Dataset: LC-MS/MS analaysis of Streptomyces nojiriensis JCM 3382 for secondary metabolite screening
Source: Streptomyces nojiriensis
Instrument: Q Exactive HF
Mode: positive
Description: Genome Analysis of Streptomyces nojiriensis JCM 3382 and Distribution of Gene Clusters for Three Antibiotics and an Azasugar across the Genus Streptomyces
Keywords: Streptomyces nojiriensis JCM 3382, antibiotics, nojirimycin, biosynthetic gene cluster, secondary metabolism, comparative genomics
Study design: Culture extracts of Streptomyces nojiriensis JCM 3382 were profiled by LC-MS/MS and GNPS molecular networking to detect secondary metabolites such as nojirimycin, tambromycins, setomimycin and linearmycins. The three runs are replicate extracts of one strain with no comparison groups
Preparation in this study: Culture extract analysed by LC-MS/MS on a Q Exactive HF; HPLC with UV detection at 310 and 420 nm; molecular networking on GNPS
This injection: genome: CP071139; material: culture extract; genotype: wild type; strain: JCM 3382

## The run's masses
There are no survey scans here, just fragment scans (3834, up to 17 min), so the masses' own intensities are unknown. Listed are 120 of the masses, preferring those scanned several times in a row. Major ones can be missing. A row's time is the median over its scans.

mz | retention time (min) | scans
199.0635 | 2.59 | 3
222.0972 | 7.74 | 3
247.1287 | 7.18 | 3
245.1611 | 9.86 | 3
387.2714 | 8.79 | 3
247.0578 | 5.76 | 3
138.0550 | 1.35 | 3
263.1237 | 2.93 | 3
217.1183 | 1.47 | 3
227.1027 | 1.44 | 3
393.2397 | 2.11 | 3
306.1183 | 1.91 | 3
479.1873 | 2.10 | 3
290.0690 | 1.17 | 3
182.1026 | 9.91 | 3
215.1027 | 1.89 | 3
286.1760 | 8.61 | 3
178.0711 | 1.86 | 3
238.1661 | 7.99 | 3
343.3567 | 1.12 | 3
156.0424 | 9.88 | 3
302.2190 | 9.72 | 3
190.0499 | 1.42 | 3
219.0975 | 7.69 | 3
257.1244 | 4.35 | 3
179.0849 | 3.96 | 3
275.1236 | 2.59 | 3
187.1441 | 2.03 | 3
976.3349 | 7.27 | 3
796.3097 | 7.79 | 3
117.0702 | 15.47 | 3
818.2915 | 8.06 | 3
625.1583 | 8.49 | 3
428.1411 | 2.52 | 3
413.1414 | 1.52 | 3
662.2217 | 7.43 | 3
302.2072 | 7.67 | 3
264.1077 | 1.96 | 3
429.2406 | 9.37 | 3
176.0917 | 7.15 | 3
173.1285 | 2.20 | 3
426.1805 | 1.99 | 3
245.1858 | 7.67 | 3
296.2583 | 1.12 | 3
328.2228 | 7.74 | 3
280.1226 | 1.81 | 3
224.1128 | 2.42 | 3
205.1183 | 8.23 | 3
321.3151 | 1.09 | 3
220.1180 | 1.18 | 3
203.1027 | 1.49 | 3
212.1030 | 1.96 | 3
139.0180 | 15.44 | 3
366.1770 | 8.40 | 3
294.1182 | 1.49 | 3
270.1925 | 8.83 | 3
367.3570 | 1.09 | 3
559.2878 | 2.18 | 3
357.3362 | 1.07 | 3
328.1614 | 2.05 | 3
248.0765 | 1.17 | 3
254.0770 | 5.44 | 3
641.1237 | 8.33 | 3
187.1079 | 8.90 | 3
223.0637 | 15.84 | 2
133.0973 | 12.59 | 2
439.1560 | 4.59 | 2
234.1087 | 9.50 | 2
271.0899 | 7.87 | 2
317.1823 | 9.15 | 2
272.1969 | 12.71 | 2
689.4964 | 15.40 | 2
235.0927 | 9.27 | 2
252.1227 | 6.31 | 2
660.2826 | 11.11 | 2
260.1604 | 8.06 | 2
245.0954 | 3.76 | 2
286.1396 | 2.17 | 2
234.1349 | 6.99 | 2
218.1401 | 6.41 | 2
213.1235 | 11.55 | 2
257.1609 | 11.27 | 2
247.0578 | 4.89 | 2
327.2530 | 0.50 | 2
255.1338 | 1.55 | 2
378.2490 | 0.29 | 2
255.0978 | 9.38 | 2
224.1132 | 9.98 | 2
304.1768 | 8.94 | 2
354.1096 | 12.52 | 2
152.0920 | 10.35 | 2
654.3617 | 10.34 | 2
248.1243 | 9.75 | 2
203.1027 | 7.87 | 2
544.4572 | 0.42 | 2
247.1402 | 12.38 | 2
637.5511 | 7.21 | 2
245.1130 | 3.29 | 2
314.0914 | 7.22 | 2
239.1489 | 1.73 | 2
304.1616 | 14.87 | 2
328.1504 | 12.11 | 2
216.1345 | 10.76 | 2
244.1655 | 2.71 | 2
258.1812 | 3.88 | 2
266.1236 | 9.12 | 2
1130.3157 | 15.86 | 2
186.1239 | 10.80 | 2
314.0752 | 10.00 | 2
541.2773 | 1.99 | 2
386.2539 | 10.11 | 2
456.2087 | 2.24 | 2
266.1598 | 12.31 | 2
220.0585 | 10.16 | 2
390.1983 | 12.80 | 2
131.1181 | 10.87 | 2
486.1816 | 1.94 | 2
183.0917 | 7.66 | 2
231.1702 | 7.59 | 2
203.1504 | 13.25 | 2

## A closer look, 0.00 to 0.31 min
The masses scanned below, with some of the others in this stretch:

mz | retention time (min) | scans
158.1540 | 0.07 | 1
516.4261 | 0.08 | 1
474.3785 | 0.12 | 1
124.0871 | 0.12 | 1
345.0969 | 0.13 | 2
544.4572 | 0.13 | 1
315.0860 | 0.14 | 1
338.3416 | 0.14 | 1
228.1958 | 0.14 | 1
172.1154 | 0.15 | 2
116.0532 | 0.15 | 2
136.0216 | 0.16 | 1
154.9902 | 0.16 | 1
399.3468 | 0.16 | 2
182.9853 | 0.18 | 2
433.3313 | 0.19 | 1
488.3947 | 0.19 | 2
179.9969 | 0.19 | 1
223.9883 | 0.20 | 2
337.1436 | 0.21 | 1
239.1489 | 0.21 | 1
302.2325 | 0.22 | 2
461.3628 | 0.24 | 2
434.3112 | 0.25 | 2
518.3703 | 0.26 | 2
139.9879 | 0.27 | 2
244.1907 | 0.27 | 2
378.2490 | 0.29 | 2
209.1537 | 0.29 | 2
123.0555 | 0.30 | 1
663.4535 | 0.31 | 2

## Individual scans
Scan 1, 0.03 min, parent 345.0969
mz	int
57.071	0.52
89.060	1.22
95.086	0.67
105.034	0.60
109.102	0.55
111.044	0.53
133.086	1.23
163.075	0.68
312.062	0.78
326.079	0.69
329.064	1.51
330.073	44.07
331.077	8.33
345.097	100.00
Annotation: [M+H]+ of C18H16O7; probably Eupatilin, COc1ccc(-c2cc(=O)c3c(O)c(OC)c(O)cc3o2)cc1OC or a near isomer. (p = 0.77). Likely class: Flavonoids.
Possible structures for C18H16O7 [M+H]+ (probability):
Eupatilin, COc1ccc(-c2cc(=O)c3c(O)c(OC)c(O)cc3o2)cc1OC (0.16)
Cirsilineol, COc1cc(-c2cc(=O)c3c(O)c(OC)c(OC)cc3o2)ccc1O (0.04)
other (0.80)
Peak assignments:
345.097: C18H17O7+ (precursor)
330.073: C17H14O7+•

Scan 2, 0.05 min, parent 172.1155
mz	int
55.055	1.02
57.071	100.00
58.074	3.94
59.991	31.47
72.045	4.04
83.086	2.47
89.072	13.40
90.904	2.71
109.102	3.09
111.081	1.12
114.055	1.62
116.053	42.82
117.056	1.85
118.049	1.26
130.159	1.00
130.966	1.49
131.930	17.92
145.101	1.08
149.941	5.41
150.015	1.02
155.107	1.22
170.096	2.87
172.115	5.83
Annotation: Likely formula C9H17NS ([M+H]+, ion C9H18NS+). (p = 0.99).
Possible structures for C9H17NS [M+H]+ (probability):
CC(C)CCCCCN=C=S (in silico) (0.15)
1-isothiocyanato-2,4,4-trimethylpentane, CC(CN=C=S)CC(C)(C)C (0.09)
2-isothiocyanato-2,4,4-trimethylpentane, CC(C)(C)CC(C)(C)N=C=S (0.07)
other (0.69)
Peak assignments:
172.115: C9H18NS+ (precursor)
116.053: C5H10NS+ (loss of C4H8)
59.991: CH2NS+ (loss of C8H16)
57.071: C4H9+ (loss of C5H9NS)

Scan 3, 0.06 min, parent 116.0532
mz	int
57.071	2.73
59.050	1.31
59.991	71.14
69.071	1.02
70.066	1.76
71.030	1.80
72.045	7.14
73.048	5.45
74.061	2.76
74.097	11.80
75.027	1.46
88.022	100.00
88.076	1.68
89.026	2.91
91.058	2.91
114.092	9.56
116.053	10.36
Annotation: Ion formula C5H10NS+; adduct and structure open. Possibly formed in the source. (p = 0.98).
Peak assignments:
116.053: C5H10NS+ (precursor)
88.022: C3H6NS+ (loss of C2H4)
59.991: CH2NS+ (loss of C4H8)

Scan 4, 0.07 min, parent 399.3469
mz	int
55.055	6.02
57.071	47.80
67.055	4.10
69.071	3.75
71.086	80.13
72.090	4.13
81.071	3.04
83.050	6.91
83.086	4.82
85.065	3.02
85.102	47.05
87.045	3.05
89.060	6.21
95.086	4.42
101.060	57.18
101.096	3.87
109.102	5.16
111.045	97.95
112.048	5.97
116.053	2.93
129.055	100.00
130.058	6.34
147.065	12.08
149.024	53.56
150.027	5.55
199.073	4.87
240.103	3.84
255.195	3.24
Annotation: Likely formula C24H46O4 ([M+H]+, ion C24H47O4+). (p = 0.96). Likely class: Fatty Acyls.
Possible structures for C24H46O4 [M+H]+ (probability):
bis(7-methyloctyl) hexanedioate, CC(C)CCCCCCOC(=O)CCCCC(=O)OCCCCCCC(C)C (0.16)
dinonyl hexanedioate, CCCCCCCCCOC(=O)CCCCC(=O)OCCCCCCCCC (0.03)
other (0.81)
Peak assignments:
147.065: C6H11O4+
129.055: C6H9O3+
111.045: C6H7O2+
109.102: C8H13+
101.060: C5H9O2+
95.086: C7H11+
85.102: C6H13+
83.086: C6H11+
83.050: C5H7O+
71.086: C5H11+
67.055: C5H7+
57.071: C4H9+
55.055: C4H7+

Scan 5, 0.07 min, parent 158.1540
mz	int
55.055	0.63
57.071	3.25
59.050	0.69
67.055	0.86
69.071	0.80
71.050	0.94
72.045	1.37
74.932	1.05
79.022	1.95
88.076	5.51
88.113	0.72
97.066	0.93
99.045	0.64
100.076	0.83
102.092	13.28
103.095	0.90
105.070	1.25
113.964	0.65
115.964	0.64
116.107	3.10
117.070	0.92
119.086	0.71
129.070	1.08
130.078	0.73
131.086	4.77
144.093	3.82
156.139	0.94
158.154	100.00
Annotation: Likely formula C9H19NO ([M+H]+, ion C9H20NO+). (p = 0.79).
Possible structures for C9H19NO [M+H]+ (probability):
6-methyloctanamide, CCC(C)CCCCC(N)=O (0.14)
Nonanamide, CCCCCCCCC(N)=O (0.12)
other (0.74)
Peak assignments:
158.154: C9H20NO+ (precursor)
116.107: C6H14NO+ (loss of C3H6)
102.092: C5H12NO+ (loss of C4H8)
100.076: C5H10NO+ (loss of C4H10)
88.113: C5H14N+ (loss of C4H6O)
88.076: C4H10NO+ (loss of C5H10)
72.045: C3H6NO+ (loss of C6H14)
71.050: C4H7O+ (loss of C5H13N)
69.071: C5H9+ (loss of C4H11NO)
67.055: C5H7+
59.050: C3H7O+ (loss of C6H13N)
57.071: C4H9+ (loss of C5H11NO)
55.055: C4H7+ (loss of C5H13NO)

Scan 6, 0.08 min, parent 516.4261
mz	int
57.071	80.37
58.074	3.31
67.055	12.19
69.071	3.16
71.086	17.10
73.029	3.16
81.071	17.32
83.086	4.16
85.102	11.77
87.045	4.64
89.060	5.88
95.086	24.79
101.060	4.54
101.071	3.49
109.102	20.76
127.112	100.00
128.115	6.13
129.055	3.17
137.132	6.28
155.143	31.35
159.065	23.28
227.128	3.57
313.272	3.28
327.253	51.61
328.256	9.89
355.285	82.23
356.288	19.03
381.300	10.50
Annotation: Likely formula C29H54O6 ([M+NH4]+, ion C29H58NO6+). (p = 0.96). Likely class: Glycerolipids.
Peak assignments:
355.285: C21H39O4+ (loss of C8H19NO2)
327.253: C19H35O4+ (loss of C10H23NO2)
159.065: C7H11O4+
155.143: C10H19O+
137.132: C10H17+
127.112: C8H15O+
109.102: C8H13+
101.060: C5H9O2+
95.086: C7H11+
87.045: C4H7O2+
85.102: C6H13+
83.086: C6H11+
81.071: C6H9+
71.086: C5H11+
67.055: C5H7+
57.071: C4H9+

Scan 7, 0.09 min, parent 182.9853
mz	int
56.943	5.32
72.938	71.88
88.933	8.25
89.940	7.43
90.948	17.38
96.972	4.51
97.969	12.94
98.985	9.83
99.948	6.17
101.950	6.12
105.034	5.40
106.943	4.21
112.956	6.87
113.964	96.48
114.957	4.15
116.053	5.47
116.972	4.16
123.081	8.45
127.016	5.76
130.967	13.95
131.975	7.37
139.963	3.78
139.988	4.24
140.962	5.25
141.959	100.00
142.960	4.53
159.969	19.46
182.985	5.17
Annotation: Likely inorganic or metal-containing ion. (p = 0.80)

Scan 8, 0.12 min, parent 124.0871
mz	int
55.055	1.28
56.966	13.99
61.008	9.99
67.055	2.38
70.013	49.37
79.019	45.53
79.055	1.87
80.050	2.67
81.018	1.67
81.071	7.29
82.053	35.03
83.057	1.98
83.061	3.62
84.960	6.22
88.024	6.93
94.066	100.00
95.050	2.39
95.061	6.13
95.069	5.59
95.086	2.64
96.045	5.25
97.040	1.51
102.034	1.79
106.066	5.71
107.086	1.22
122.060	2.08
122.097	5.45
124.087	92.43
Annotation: Best ion formula, uncertain: C6H10N3+. The call may need more than this one scan.

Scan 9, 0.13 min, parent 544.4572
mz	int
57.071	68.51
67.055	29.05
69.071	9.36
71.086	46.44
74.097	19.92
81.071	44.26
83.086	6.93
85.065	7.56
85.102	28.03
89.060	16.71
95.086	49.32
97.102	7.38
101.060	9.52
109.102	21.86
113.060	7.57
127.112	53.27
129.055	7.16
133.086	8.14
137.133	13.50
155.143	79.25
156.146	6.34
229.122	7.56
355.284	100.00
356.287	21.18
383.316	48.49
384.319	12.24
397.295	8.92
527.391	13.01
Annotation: Likely formula C31H58O6 ([M+NH4]+, ion C31H62NO6+). (p = 0.97). Likely class: Glycerolipids.
Peak assignments:
383.316: C23H43O4+ (loss of C8H19NO2)
355.284: C21H39O4+ (loss of C10H23NO2)
155.143: C10H19O+
137.133: C10H17+
129.055: C6H9O3+
127.112: C8H15O+
113.060: C6H9O2+
109.102: C8H13+
101.060: C5H9O2+
97.102: C7H13+
95.086: C7H11+
85.102: C6H13+
85.065: C5H9O+
83.086: C6H11+
81.071: C6H9+
71.086: C5H11+
69.071: C5H9+
67.055: C5H7+
57.071: C4H9+

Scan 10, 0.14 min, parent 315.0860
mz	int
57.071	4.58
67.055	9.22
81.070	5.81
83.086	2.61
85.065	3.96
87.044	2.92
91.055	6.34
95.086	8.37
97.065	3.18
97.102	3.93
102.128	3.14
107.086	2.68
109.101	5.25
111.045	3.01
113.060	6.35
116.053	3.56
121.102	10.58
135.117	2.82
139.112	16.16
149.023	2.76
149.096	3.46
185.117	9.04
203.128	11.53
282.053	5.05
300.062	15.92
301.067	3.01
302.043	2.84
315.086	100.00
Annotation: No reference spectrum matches. No formula scored well. By mass alone: 149.023 C8H5O3+, 121.102 C9H13+, 113.060 C6H9O2+, 111.045 C6H7O2+, 109.101 C8H13+, 107.086 C8H11+, 102.128 C6H16N+, 97.102 C7H13+, 97.065 C6H9O+, 95.086 C7H11+, 91.055 C7H7+, 87.044 C4H7O2+, 85.065 C5H9O+, 83.086 C6H11+, 81.070 C6H9+. Commonly read as 149.023 (phthalate), 91.055 (benzyl or tropylium), though other structures fit.

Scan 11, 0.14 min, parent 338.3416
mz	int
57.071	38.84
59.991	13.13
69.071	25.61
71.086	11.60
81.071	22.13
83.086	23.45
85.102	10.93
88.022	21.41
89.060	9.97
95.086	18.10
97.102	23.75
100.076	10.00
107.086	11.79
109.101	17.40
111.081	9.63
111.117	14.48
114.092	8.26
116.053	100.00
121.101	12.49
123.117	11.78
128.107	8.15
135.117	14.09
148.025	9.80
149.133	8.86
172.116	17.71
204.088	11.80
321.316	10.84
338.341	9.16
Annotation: Tentatively the lipid FA 22:1 amide (C22H43NO, [M+H]+). (p = 0.61).
Peak assignments:
338.341: C22H44NO+ (precursor)
321.316: C22H41O+ (loss of NH3)
149.133: C11H17+
135.117: C10H15+
128.107: C7H14NO+
123.117: C9H15+
121.101: C9H13+
114.092: C6H12NO+
111.117: C8H15+
111.081: C7H11O+
109.101: C8H13+
107.086: C8H11+
100.076: C5H10NO+
97.102: C7H13+
95.086: C7H11+
85.102: C6H13+
83.086: C6H11+
81.071: C6H9+
71.086: C5H11+
69.071: C5H9+
57.071: C4H9+

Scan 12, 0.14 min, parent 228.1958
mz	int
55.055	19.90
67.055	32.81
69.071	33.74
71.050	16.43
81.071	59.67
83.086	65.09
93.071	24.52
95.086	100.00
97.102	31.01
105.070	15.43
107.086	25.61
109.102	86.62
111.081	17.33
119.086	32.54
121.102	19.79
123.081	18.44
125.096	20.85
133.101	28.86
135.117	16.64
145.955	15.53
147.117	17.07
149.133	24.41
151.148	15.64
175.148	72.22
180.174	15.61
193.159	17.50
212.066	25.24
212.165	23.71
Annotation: Ion formula C13H26NO2+; adduct and structure open. (p = 1.00). Likely class: Fatty Acyls.
Peak assignments:
212.165: C12H22NO2+ (loss of CH4)
193.159: C13H21O+ (loss of H2O + NH3)
180.174: C12H22N+ (loss of CH4O2)
175.148: C13H19+ (loss of 2 H2O + NH3)
151.148: C11H19+ (loss of C2H7NO2)
149.133: C11H17+
147.117: C11H15+
135.117: C10H15+
133.101: C10H13+
125.096: C8H13O+ (loss of C5H13NO)
123.081: C8H11O+
121.102: C9H13+
119.086: C9H11+
111.081: C7H11O+ (loss of C6H15NO)
109.102: C8H13+ (loss of C5H13NO2)
107.086: C8H11+
105.070: C8H9+
97.102: C7H13+ (loss of C6H13NO2)
95.086: C7H11+ (loss of C6H15NO2)
93.071: C7H9+
83.086: C6H11+ (loss of C7H15NO2)
81.071: C6H9+ (loss of C7H17NO2)
71.050: C4H7O+ (loss of C9H19NO)
69.071: C5H9+ (loss of C8H17NO2)
67.055: C5H7+ (loss of C8H19NO2)
55.055: C4H7+ (loss of C9H19NO2)

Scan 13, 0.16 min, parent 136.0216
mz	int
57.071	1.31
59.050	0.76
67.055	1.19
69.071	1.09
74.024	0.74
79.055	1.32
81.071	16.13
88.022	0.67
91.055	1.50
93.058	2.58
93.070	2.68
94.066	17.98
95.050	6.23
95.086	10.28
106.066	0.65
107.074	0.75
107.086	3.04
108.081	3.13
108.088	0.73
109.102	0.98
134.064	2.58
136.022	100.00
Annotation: Best ion formula, uncertain: C7H6NS+. The call may need more than this one scan.

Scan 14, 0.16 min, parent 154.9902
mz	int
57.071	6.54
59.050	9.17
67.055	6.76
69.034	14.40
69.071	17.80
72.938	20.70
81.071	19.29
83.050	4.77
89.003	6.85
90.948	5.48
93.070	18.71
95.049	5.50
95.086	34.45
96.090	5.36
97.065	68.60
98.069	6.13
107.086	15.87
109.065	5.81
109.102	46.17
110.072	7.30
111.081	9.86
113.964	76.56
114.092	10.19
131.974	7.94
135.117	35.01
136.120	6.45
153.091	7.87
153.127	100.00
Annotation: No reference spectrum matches. No formula scored well.

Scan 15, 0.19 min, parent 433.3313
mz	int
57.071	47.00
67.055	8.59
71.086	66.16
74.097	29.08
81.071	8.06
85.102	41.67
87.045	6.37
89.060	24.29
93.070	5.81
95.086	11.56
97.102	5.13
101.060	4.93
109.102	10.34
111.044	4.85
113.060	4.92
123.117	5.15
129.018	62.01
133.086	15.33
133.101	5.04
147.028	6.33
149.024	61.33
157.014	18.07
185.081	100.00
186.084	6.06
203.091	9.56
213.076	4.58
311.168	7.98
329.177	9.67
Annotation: Ion formula C27H45O4+; adduct and structure open. (p = 0.92).
Peak assignments:
185.081: C9H13O4+
149.024: C8H5O3+
133.101: C10H13+
129.018: C5H5O4+
123.117: C9H15+
113.060: C6H9O2+
111.044: C6H7O2+
109.102: C8H13+
101.060: C5H9O2+
97.102: C7H13+
95.086: C7H11+
93.070: C7H9+
87.045: C4H7O2+
85.102: C6H13+
81.071: C6H9+
71.086: C5H11+
67.055: C5H7+
57.071: C4H9+

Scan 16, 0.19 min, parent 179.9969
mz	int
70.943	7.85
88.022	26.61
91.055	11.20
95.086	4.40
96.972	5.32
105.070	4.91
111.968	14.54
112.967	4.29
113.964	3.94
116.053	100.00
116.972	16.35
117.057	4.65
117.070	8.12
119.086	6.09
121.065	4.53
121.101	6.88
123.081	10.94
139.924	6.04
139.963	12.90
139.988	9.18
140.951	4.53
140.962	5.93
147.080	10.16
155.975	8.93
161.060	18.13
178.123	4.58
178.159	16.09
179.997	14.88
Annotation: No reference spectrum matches. No formula scored well.

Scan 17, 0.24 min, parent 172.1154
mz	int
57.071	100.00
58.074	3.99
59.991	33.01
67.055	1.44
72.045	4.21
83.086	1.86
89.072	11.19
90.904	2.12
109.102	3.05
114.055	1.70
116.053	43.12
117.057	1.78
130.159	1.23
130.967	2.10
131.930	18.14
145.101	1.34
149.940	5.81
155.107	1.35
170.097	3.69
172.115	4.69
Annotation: Likely formula C9H17NS ([M+H]+, ion C9H18NS+). (p = 0.99).
Possible structures for C9H17NS [M+H]+ (probability):
CC(C)CCCCCN=C=S (in silico) (0.15)
1-isothiocyanato-2,4,4-trimethylpentane, CC(CN=C=S)CC(C)(C)C (0.09)
2-isothiocyanato-2,4,4-trimethylpentane, CC(C)(C)CC(C)(C)N=C=S (0.07)
other (0.69)
Peak assignments:
172.115: C9H18NS+ (precursor)
116.053: C5H10NS+ (loss of C4H8)
59.991: CH2NS+ (loss of C8H16)
57.071: C4H9+ (loss of C5H9NS)

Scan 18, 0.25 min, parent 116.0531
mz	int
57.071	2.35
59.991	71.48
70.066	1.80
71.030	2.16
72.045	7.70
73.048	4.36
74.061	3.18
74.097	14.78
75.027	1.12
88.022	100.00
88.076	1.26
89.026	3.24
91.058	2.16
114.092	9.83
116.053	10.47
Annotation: Ion formula C5H10NS+; adduct and structure open. Possibly formed in the source. (p = 0.98).
Peak assignments:
116.053: C5H10NS+ (precursor)
88.022: C3H6NS+ (loss of C2H4)
59.991: CH2NS+ (loss of C4H8)

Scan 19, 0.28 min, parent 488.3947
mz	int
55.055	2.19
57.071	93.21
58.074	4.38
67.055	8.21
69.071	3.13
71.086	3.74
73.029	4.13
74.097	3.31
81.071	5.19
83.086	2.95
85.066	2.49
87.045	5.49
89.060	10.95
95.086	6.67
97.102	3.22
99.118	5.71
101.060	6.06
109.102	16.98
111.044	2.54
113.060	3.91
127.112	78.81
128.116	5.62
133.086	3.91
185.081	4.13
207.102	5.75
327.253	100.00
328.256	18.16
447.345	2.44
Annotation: Best ion formula, uncertain: C27H54NO6+.
Peak assignments:
327.253: C19H35O4+ (loss of C8H19NO2)
207.102: C12H15O3+
185.081: C9H13O4+
127.112: C8H15O+
109.102: C8H13+
101.060: C5H9O2+
99.118: C7H15+
95.086: C7H11+
87.045: C4H7O2+
81.071: C6H9+
73.029: C3H5O2+
67.055: C5H7+
57.071: C4H9+

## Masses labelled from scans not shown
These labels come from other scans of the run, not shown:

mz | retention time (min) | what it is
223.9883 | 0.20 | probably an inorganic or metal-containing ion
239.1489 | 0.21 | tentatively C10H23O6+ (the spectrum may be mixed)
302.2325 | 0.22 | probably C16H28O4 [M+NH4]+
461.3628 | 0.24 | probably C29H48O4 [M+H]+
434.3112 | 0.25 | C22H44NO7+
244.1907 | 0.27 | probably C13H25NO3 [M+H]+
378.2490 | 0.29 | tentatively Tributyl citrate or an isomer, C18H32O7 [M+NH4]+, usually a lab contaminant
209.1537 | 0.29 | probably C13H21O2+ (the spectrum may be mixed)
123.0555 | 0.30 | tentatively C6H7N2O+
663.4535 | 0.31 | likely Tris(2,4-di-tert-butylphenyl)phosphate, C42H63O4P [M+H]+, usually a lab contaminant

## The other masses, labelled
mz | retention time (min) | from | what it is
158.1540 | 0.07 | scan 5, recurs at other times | probably C9H19NO [M+H]+ (perhaps background, or a peak's tail)
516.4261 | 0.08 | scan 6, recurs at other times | probably C29H54O6 [M+NH4]+ (perhaps background, or a peak's tail)
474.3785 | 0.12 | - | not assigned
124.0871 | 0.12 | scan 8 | tentatively C6H10N3+
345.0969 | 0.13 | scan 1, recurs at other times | likely Eupatilin or an isomer, C18H16O7 [M+H]+ (perhaps background, or a peak's tail)
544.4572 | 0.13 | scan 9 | probably C31H58O6 [M+NH4]+
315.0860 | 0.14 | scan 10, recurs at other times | not assigned (perhaps background, or a peak's tail)
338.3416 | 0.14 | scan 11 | tentatively FA 22:1 amide, C22H43NO [M+H]+, usually a lab contaminant
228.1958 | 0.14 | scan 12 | C13H26NO2+
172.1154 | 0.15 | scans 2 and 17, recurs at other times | probably C9H17NS [M+H]+ (perhaps background, or a peak's tail)
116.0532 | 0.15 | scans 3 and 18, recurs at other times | C5H10NS+ (perhaps background, or a peak's tail)
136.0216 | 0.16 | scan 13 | tentatively C7H6NS+
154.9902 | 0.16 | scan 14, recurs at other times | not assigned (perhaps background, or a peak's tail)
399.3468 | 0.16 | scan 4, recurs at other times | probably C24H46O4 [M+H]+ (perhaps background, or a peak's tail)
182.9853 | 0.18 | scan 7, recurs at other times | probably an inorganic or metal-containing ion (perhaps background, or a peak's tail)
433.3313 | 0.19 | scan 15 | C27H45O4+
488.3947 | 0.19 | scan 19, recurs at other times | tentatively C27H54NO6+ (perhaps background, or a peak's tail)
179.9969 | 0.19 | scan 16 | not assigned
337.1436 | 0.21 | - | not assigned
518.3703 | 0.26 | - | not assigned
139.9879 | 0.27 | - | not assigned